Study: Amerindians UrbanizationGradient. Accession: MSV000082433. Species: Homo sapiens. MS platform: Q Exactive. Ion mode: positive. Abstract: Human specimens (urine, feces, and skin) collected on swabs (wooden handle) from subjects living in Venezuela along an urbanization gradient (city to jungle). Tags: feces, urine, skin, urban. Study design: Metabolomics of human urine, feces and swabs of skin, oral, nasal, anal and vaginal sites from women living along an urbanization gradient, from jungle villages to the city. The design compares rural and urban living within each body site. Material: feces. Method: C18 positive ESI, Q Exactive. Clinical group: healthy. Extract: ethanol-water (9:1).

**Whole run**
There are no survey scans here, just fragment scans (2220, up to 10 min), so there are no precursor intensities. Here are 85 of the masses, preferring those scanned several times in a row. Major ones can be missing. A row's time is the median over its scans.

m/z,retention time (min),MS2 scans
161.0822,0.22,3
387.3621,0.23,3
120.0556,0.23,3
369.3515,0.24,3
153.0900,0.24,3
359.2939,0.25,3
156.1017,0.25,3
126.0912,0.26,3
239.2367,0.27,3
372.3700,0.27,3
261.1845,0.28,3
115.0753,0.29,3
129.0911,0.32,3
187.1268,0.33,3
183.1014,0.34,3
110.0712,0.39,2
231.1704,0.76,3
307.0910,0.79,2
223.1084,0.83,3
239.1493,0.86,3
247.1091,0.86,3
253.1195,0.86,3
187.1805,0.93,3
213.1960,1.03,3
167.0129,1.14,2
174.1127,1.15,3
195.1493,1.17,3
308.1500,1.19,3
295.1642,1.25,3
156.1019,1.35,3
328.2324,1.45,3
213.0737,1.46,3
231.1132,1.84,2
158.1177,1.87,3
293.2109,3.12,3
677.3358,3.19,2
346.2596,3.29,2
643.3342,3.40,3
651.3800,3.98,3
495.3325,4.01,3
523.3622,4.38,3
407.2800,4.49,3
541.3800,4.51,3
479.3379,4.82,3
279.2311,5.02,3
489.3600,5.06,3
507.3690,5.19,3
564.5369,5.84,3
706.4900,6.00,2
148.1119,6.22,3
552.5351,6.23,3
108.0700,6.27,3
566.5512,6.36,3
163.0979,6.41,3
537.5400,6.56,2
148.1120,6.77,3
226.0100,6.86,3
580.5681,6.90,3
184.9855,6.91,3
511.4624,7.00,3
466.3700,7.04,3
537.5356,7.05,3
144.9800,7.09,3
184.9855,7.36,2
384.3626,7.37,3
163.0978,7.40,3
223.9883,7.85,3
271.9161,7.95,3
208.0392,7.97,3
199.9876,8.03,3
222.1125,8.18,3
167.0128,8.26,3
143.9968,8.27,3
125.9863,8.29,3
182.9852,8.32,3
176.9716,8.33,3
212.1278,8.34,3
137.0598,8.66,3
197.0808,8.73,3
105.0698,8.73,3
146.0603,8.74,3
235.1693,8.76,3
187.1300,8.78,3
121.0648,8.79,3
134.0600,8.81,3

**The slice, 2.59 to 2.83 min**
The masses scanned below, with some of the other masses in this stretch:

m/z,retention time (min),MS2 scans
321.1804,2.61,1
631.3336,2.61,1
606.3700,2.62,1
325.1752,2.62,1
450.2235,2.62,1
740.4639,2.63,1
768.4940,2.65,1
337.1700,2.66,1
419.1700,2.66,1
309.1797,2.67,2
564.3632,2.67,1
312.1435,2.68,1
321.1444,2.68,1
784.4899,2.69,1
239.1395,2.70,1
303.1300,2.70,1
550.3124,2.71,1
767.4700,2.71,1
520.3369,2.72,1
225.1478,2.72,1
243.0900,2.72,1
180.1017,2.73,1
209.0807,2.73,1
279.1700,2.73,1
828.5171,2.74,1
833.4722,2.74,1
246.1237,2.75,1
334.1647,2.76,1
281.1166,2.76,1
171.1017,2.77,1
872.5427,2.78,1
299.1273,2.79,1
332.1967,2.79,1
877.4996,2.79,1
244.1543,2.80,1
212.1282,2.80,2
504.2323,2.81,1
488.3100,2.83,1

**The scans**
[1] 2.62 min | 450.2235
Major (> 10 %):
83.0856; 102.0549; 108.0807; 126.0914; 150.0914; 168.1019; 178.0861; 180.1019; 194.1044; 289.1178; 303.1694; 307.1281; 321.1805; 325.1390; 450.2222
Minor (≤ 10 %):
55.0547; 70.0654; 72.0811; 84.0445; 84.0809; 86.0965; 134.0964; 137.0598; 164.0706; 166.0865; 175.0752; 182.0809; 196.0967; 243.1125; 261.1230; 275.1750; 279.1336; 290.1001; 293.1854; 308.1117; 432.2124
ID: Tentative composition C22H32N3O7+. This scan alone may not settle the call. Confidence 0.66.
Peaks: m/z 55.0547 C4H7+ | m/z 70.0654 C4H8N+ | m/z 72.0811 C4H10N+ | m/z 83.0856 C6H11+ | m/z 84.0445 C4H6NO+ | m/z 86.0965 C5H12N+ | m/z 102.0549 C4H8NO2+ | m/z 108.0807 C7H10N+ | m/z 126.0914 C7H12NO+ | m/z 137.0598 C8H9O2+ | m/z 150.0914 C9H12NO+ | m/z 164.0706 C9H10NO2+ | m/z 166.0865 C9H12NO2+ | m/z 168.1019 C9H14NO2+ | m/z 178.0861 C10H12NO2+ | m/z 180.1019 C10H14NO2+ | m/z 182.0809 C9H12NO3+ | m/z 194.1044 C10H14N2O2+• | m/z 196.0967 C10H14NO3+ | m/z 243.1125 C14H15N2O2+ | m/z 261.1230 C14H17N2O3+ | m/z 275.1750 C16H23N2O2+ | m/z 279.1336 C14H19N2O4+ | m/z 289.1178 C15H17N2O4+ | m/z 293.1854 C16H25N2O3+ | m/z 303.1694 C17H23N2O3+ | m/z 307.1281 C15H19N2O5+ | m/z 308.1117 C15H18NO6+ | m/z 321.1805 C17H25N2O4+ | m/z 325.1390 C15H21N2O6+ | m/z 432.2124 C22H30N3O6+ loss of H2O | m/z 450.2222 C22H32N3O7+ precursor

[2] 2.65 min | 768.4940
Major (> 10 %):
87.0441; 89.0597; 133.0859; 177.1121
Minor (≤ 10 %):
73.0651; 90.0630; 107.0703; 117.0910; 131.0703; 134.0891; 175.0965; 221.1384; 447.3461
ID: C34H74NO17+; most likely C34H70O17 as [M+NH4]+. No structure assigned. Confidence 0.83. Class: Organooxygen compounds.
Peaks: m/z 87.0441 C4H7O2+ | m/z 89.0597 C4H9O2+ | m/z 131.0703 C6H11O3+ | m/z 133.0859 C6H13O3+ | m/z 177.1121 C8H17O4+
Structure candidates for C34H70O17 [M+NH4]+, most likely first: CCOCCOCCOCCOCCOCCOCCOCCOCCOCCOCCOCCOCCOCCOCCOCCOCCO (in silico) (14%) | none of these (86%)

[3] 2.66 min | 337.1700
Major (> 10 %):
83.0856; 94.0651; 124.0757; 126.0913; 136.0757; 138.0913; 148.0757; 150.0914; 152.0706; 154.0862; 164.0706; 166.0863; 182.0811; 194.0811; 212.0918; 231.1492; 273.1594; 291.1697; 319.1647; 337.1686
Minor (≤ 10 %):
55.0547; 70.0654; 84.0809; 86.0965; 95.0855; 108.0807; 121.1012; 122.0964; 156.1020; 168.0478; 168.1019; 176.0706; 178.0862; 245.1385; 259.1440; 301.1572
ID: Low-mass fragments fit 95.0855 C7H11+, 94.0651 C6H8N+, 83.0856 C6H11+, 55.0547 C4H7+. Formula: undetermined. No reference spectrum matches.

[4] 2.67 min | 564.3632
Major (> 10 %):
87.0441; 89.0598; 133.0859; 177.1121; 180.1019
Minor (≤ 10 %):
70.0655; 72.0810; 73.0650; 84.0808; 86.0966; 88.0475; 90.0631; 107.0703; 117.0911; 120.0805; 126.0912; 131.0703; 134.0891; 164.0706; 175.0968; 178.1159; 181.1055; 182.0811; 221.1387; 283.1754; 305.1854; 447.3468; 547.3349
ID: Ion formula C24H54NO13+; adduct and structure open. Confidence 1.00.
Peaks: m/z 87.0441 C4H7O2+ | m/z 89.0598 C4H9O2+ | m/z 133.0859 C6H13O3+ | m/z 164.0706 C9H10NO2+ | m/z 177.1121 C8H17O4+ | m/z 180.1019 C10H14NO2+ | m/z 182.0811 C9H12NO3+

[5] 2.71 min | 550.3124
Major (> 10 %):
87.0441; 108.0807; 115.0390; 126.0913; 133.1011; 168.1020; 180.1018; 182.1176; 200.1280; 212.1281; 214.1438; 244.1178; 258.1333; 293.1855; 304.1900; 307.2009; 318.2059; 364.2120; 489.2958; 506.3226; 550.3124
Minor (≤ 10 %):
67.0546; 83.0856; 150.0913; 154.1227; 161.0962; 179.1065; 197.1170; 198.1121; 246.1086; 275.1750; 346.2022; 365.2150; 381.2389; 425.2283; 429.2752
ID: Losses from the precursor: CO2 to 506.3226. Low-mass fragments fit 133.1011 C10H13+, 115.0390 C5H7O3+, 108.0807 C7H10N+, 87.0441 C4H7O2+, 83.0856 C6H11+, 67.0546 C5H7+. Formula: undetermined. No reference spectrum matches.

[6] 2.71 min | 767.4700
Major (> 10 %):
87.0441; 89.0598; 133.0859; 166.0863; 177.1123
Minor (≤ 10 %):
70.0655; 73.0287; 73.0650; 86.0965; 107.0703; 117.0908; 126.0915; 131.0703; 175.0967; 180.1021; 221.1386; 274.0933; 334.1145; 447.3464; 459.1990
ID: Likely HO-PEG17-OH, OCCOCCOCCOCCOCCOCCOCCOCCOCCOCCOCCOCCOCCOCCOCCOCCOCCO (C34H70O18, [M+H]+). Confidence 0.79. Class: Organooxygen compounds.
Peaks: m/z 87.0441 C4H7O2+ | m/z 89.0598 C4H9O2+ (*CCOCCO) | m/z 131.0703 C6H11O3+ | m/z 133.0859 C6H13O3+ (*CCOCCOCCO) | m/z 177.1123 C8H17O4+ (*CCOCCOCCOCCO)
Structure candidates for C34H70O18 [M+H]+, most likely first: HO-PEG17-OH, OCCOCCOCCOCCOCCOCCOCCOCCOCCOCCOCCOCCOCCOCCOCCOCCOCCO (79%) | none of these (21%)

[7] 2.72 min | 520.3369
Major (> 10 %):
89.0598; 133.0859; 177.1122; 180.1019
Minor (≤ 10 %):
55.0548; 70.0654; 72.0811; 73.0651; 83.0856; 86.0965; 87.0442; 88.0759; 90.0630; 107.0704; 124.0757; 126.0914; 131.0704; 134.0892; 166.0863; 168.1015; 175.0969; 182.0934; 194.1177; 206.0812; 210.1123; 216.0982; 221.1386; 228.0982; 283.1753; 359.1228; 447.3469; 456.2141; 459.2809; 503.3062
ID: Likely undecaethylene glycol, OCCOCCOCCOCCOCCOCCOCCOCCOCCOCCOCCO (C22H46O12, [M+NH4]+). Confidence 0.82. Class: Organooxygen compounds.
Peaks: m/z 87.0442 C4H7O2+ | m/z 89.0598 C4H9O2+ (*CCOCCO) | m/z 133.0859 C6H13O3+ (*CCOCCOCCO) | m/z 177.1122 C8H17O4+ (*CCOCCOCCOCCO) | m/z 180.1019 C10H14NO2+ | m/z 503.3062 C22H47O12+ loss of NH3
Structure candidates for C22H46O12 [M+NH4]+, most likely first: undecaethylene glycol, OCCOCCOCCOCCOCCOCCOCCOCCOCCOCCOCCO (82%) | none of these (18%)

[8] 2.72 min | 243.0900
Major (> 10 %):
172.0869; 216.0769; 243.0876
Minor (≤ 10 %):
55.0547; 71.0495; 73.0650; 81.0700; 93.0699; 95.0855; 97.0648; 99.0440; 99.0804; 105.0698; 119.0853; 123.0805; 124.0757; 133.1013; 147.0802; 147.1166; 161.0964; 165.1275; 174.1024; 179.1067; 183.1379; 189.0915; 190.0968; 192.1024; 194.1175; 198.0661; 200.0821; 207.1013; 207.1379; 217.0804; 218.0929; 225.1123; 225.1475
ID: Low-mass fragments fit 133.1013 C10H13+, 119.0853 C9H11+, 105.0698 C8H9+, 95.0855 C7H11+, 93.0699 C7H9+, 81.0700 C6H9+. Formula: undetermined. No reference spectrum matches.

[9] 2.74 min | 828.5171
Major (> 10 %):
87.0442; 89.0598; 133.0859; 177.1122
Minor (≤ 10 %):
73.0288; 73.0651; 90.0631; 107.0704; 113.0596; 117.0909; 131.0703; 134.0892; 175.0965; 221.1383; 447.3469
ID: Likely OCCOCCOCCOCCOCCOCCOCCOCCOCCOCCOCCOCCOCCOCCOCCOCCOCCOCCO (C36H74O19, [M+NH4]+). Confidence 0.70.
Peaks: m/z 87.0442 C4H7O2+ | m/z 89.0598 C4H9O2+ (*CCOCCO) | m/z 131.0703 C6H11O3+ | m/z 133.0859 C6H13O3+ (*CCOCCOCCO) | m/z 177.1122 C8H17O4+ (*CCOCCOCCOCCO)
Structure candidates for C36H74O19 [M+NH4]+, most likely first: OCCOCCOCCOCCOCCOCCOCCOCCOCCOCCOCCOCCOCCOCCOCCOCCOCCOCCO (70%) | none of these (30%)

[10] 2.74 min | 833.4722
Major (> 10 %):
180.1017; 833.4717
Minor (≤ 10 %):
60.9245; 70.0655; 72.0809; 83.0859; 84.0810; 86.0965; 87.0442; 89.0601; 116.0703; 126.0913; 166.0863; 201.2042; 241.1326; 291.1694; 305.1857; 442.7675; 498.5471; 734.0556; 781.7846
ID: Elutes with scan 9, and the two masses fit one molecule, C36H74O19, as [M+NH4]+ there and [M+Na]+ here. Going by this scan only: Low-mass fragments fit 116.0703 C5H10NO2+, 89.0601 C4H9O2+, 87.0442 C4H7O2+, 86.0965 C5H12N+, 84.0810 C5H10N+, 83.0859 C6H11+, 72.0809 C4H10N+, 70.0655 C4H8N+. Possible markers: 86.0965 (leucine or isoleucine immonium), 70.0655 (proline immonium). Formula: undetermined. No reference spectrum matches.

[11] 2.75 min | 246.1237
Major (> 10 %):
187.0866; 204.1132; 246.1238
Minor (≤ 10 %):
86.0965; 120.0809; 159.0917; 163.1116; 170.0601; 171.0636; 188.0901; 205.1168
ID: C13H16N3O2+; most likely C13H15N3O2 as [M+H]+. No structure assigned. Confidence 0.98.
Peaks: m/z 159.0917 C10H11N2+ loss of C3H5NO2 | m/z 170.0601 C11H8NO+ loss of C2H8N2O | m/z 187.0866 C11H11N2O+ loss of C2H5NO | m/z 204.1132 C11H14N3O+ loss of C2H2O | m/z 246.1238 C13H16N3O2+ precursor
Structure candidates for C13H15N3O2 [M+H]+, most likely first: N-(1,5-dimethyl-2-oxo-3H-1,4-benzodiazepin-3-yl)acetamide, CC(=O)NC1N=C(C)c2ccccc2N(C)C1=O (4%) | CC(=O)NC1CC2C(=O)Nc3ccccc3N2C1 (4%) | 4-Acetamidoantipyrine, CC(=O)Nc1c(C)n(C)n(-c2ccccc2)c1=O (3%) | none of these (89%)

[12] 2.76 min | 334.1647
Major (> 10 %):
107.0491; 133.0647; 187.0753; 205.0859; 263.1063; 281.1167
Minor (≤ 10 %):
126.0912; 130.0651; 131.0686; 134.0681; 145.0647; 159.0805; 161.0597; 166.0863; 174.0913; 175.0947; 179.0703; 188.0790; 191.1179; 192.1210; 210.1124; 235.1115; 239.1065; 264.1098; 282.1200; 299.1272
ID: C18H24NO5+; most likely C18H20O5 as [M+NH4]+. No structure assigned. Confidence 0.98.
Peaks: m/z 107.0491 C7H7O+ | m/z 133.0647 C9H9O+ | m/z 145.0647 C10H9O+ | m/z 161.0597 C10H9O2+ | m/z 187.0753 C12H11O2+ | m/z 205.0859 C12H13O3+ | m/z 239.1065 C16H15O2+ | m/z 263.1063 C18H15O2+ | m/z 281.1167 C18H17O3+ loss of 2 H2O + NH3

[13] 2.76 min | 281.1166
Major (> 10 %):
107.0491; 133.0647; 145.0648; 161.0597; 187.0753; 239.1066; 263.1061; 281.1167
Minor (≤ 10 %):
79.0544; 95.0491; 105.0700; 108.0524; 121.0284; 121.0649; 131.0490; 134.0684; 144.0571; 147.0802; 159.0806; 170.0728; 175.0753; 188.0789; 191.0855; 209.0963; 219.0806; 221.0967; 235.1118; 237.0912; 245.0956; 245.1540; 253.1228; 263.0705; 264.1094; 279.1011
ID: Appears at about the same time as scan 12, and the two masses fit one molecule, C18H20O5, as [M+NH4]+ there and [M+H-2H2O]+ here. So this ion is probably C18H17O3+.
Peaks: m/z 107.0491 C7H7O+ | m/z 133.0647 C9H9O+ | m/z 145.0648 C10H9O+ | m/z 159.0806 C11H11O+ | m/z 161.0597 C10H9O2+ | m/z 187.0753 C12H11O2+ loss of C6H6O | m/z 219.0806 C16H11O+ loss of C2H6O2 | m/z 237.0912 C16H13O2+ loss of C2H4O | m/z 239.1066 C16H15O2+ loss of C2H2O | m/z 263.1061 C18H15O2+ loss of H2O | m/z 281.1167 C18H17O3+ precursor

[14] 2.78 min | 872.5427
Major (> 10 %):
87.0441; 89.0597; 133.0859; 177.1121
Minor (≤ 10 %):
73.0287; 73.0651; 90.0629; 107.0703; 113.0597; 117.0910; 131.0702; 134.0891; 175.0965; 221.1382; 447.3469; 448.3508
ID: Likely OCCOCCOCCOCCOCCOCCOCCOCCOCCOCCOCCOCCOCCOCCOCCOCCOCCOCCOCCO (C38H78O20, [M+NH4]+). Confidence 0.73. Class: Organooxygen compounds.
Peaks: m/z 87.0441 C4H7O2+ | m/z 89.0597 C4H9O2+ (*CCOCCO) | m/z 131.0702 C6H11O3+ | m/z 133.0859 C6H13O3+ (*CCOCCOCCO) | m/z 177.1121 C8H17O4+ (*CCOCCOCCOCCO)
Structure candidates for C38H78O20 [M+NH4]+, most likely first: OCCOCCOCCOCCOCCOCCOCCOCCOCCOCCOCCOCCOCCOCCOCCOCCOCCOCCOCCO (73%) | none of these (27%)

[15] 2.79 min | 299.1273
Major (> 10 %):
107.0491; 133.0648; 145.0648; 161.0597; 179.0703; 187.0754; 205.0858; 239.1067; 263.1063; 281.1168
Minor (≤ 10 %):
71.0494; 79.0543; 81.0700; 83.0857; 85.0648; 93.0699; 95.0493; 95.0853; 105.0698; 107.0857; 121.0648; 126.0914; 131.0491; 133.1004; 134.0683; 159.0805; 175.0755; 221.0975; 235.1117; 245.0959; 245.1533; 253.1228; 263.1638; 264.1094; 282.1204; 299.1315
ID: Elutes with scan 12, and the two masses fit one molecule, C18H20O5, as [M+NH4]+ there and [M+H-H2O]+ here. Without that clue: C18H18O4, seen as [M+H]+. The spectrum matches Enterolactone, O=C1OCC(Cc2cccc(O)c2)C1Cc1cccc(O)c1 (MSI level 2).
Peaks: m/z 107.0491 C7H7O+ (*Cc1cccc(O)c1) | m/z 133.0648 C9H9O+ | m/z 145.0648 C10H9O+ | m/z 159.0805 C11H11O+ | m/z 161.0597 C10H9O2+ | m/z 179.0703 C10H11O3+ | m/z 187.0754 C12H11O2+ | m/z 205.0858 C12H13O3+ loss of C6H6O | m/z 235.1117 C17H15O+ loss of CH2O2 + H2O | m/z 239.1067 C16H15O2+ loss of C2H4O2 | m/z 253.1228 C17H17O2+ loss of CH2O2 | m/z 263.1063 C18H15O2+ loss of 2 H2O | m/z 281.1168 C18H17O3+ loss of H2O

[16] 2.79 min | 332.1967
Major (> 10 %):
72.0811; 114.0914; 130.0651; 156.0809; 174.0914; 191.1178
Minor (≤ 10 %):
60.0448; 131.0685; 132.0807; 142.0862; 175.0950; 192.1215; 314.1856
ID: C18H26N3O3+; most likely C18H25N3O3 as [M+H]+. No structure assigned. Confidence 0.99. Class: Carboxylic acids and derivatives.
Peaks: m/z 72.0811 C4H10N+ | m/z 114.0914 C6H12NO+ | m/z 130.0651 C9H8N+ | m/z 132.0807 C9H10N+ | m/z 156.0809 C11H10N+ | m/z 174.0914 C11H12NO+ | m/z 191.1178 C11H15N2O+
Structure candidates for C18H25N3O3 [M+H]+, most likely first: CC(=O)NC(C(=O)NC(CO)Cc1c[nH]c2ccccc12)C(C)C (in silico) (19%) | none of these (81%)

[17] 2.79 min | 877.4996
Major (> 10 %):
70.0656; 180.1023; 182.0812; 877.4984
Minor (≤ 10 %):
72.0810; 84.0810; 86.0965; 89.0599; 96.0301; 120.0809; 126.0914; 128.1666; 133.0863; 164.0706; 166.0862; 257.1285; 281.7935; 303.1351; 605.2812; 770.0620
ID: Comes out with scan 14, and the two masses fit one molecule, C38H78O20, as [M+NH4]+ there and [M+Na]+ here. Without that clue: Low-mass fragments fit 133.0863 C6H13O3+, 120.0809 C8H10N+, 89.0599 C4H9O2+, 86.0965 C5H12N+, 84.0810 C5H10N+, 72.0810 C4H10N+, 70.0656 C4H8N+. Possible markers: 120.0809 (phenylalanine immonium), 86.0965 (leucine or isoleucine immonium), 70.0656 (proline immonium). Formula: undetermined. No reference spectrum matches.

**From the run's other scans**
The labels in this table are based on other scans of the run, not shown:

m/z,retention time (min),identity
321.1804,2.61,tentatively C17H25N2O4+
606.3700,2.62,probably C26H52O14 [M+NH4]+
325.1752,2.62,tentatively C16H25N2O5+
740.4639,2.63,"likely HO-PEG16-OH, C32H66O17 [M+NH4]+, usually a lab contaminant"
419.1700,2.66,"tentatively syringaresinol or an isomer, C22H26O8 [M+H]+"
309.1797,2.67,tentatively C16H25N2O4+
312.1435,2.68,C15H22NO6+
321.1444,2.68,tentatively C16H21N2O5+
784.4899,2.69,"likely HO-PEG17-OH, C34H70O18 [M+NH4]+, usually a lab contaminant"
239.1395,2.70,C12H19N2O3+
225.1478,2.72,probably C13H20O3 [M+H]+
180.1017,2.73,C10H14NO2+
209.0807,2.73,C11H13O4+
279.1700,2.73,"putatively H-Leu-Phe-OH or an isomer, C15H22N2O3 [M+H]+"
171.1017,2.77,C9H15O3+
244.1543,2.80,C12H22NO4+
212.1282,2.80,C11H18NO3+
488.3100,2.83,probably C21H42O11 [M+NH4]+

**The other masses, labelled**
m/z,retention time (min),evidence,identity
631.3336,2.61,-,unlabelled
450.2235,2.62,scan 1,tentatively C22H32N3O7+
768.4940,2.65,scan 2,"probably C34H70O17 [M+NH4]+, in a PEG-type series, so probably a contaminant"
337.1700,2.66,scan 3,unlabelled
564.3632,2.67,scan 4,C24H54NO13+
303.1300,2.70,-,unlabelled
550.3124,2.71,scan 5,unlabelled
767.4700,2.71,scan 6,"likely HO-PEG17-OH, C34H70O18 [M+H]+, usually a lab contaminant"
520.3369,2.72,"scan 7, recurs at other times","likely undecaethylene glycol, C22H46O12 [M+NH4]+, usually a lab contaminant (perhaps background, or a peak's tail)"
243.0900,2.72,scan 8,unlabelled
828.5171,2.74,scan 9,"likely OCCOCCOCCOCCOCCOCCOCCOCCOCCOCCOCCOCCOCCOCCOCCOCCOCCOCCO, C36H74O19 [M+NH4]+, usually a lab contaminant"
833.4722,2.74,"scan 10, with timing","probably [M+Na]+ of the molecule that gives 828.5171 (C36H74O19), usually a lab contaminant"
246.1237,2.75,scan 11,probably C13H15N3O2 [M+H]+
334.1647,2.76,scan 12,probably C18H20O5 [M+NH4]+
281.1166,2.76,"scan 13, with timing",probably [M+H-H2O]+ of the molecule that gives 299.1273 (putatively Enterolactone)
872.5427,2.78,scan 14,"likely OCCOCCOCCOCCOCCOCCOCCOCCOCCOCCOCCOCCOCCOCCOCCOCCOCCOCCOCCO, C38H78O20 [M+NH4]+, usually a lab contaminant"
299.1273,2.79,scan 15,"putatively Enterolactone, C18H18O4 [M+H]+"
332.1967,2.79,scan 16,probably C18H25N3O3 [M+H]+
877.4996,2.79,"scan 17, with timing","probably [M+Na]+ of the molecule that gives 872.5427 (C38H78O20), usually a lab contaminant"
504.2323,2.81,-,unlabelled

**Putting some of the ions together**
- At 2.74 min, 2 masses probably come from one molecule, likely OCCOCCOCCOCCOCCOCCOCCOCCOCCOCCOCCOCCOCCOCCOCCOCCOCCOCCO (C36H74O19), usually a lab contaminant: 828.5171 [M+NH4]+ and 833.4722 [M+Na]+.
- At 2.78 min, 2 masses probably come from one molecule, likely OCCOCCOCCOCCOCCOCCOCCOCCOCCOCCOCCOCCOCCOCCOCCOCCOCCOCCOCCO (C38H78O20), usually a lab contaminant: 872.5427 [M+NH4]+ and 877.4996 [M+Na]+.
- At 2.79 min, 2 masses probably come from one molecule, putatively Enterolactone (C18H18O4): 299.1273 [M+H]+ and 281.1166 [M+H-H2O]+.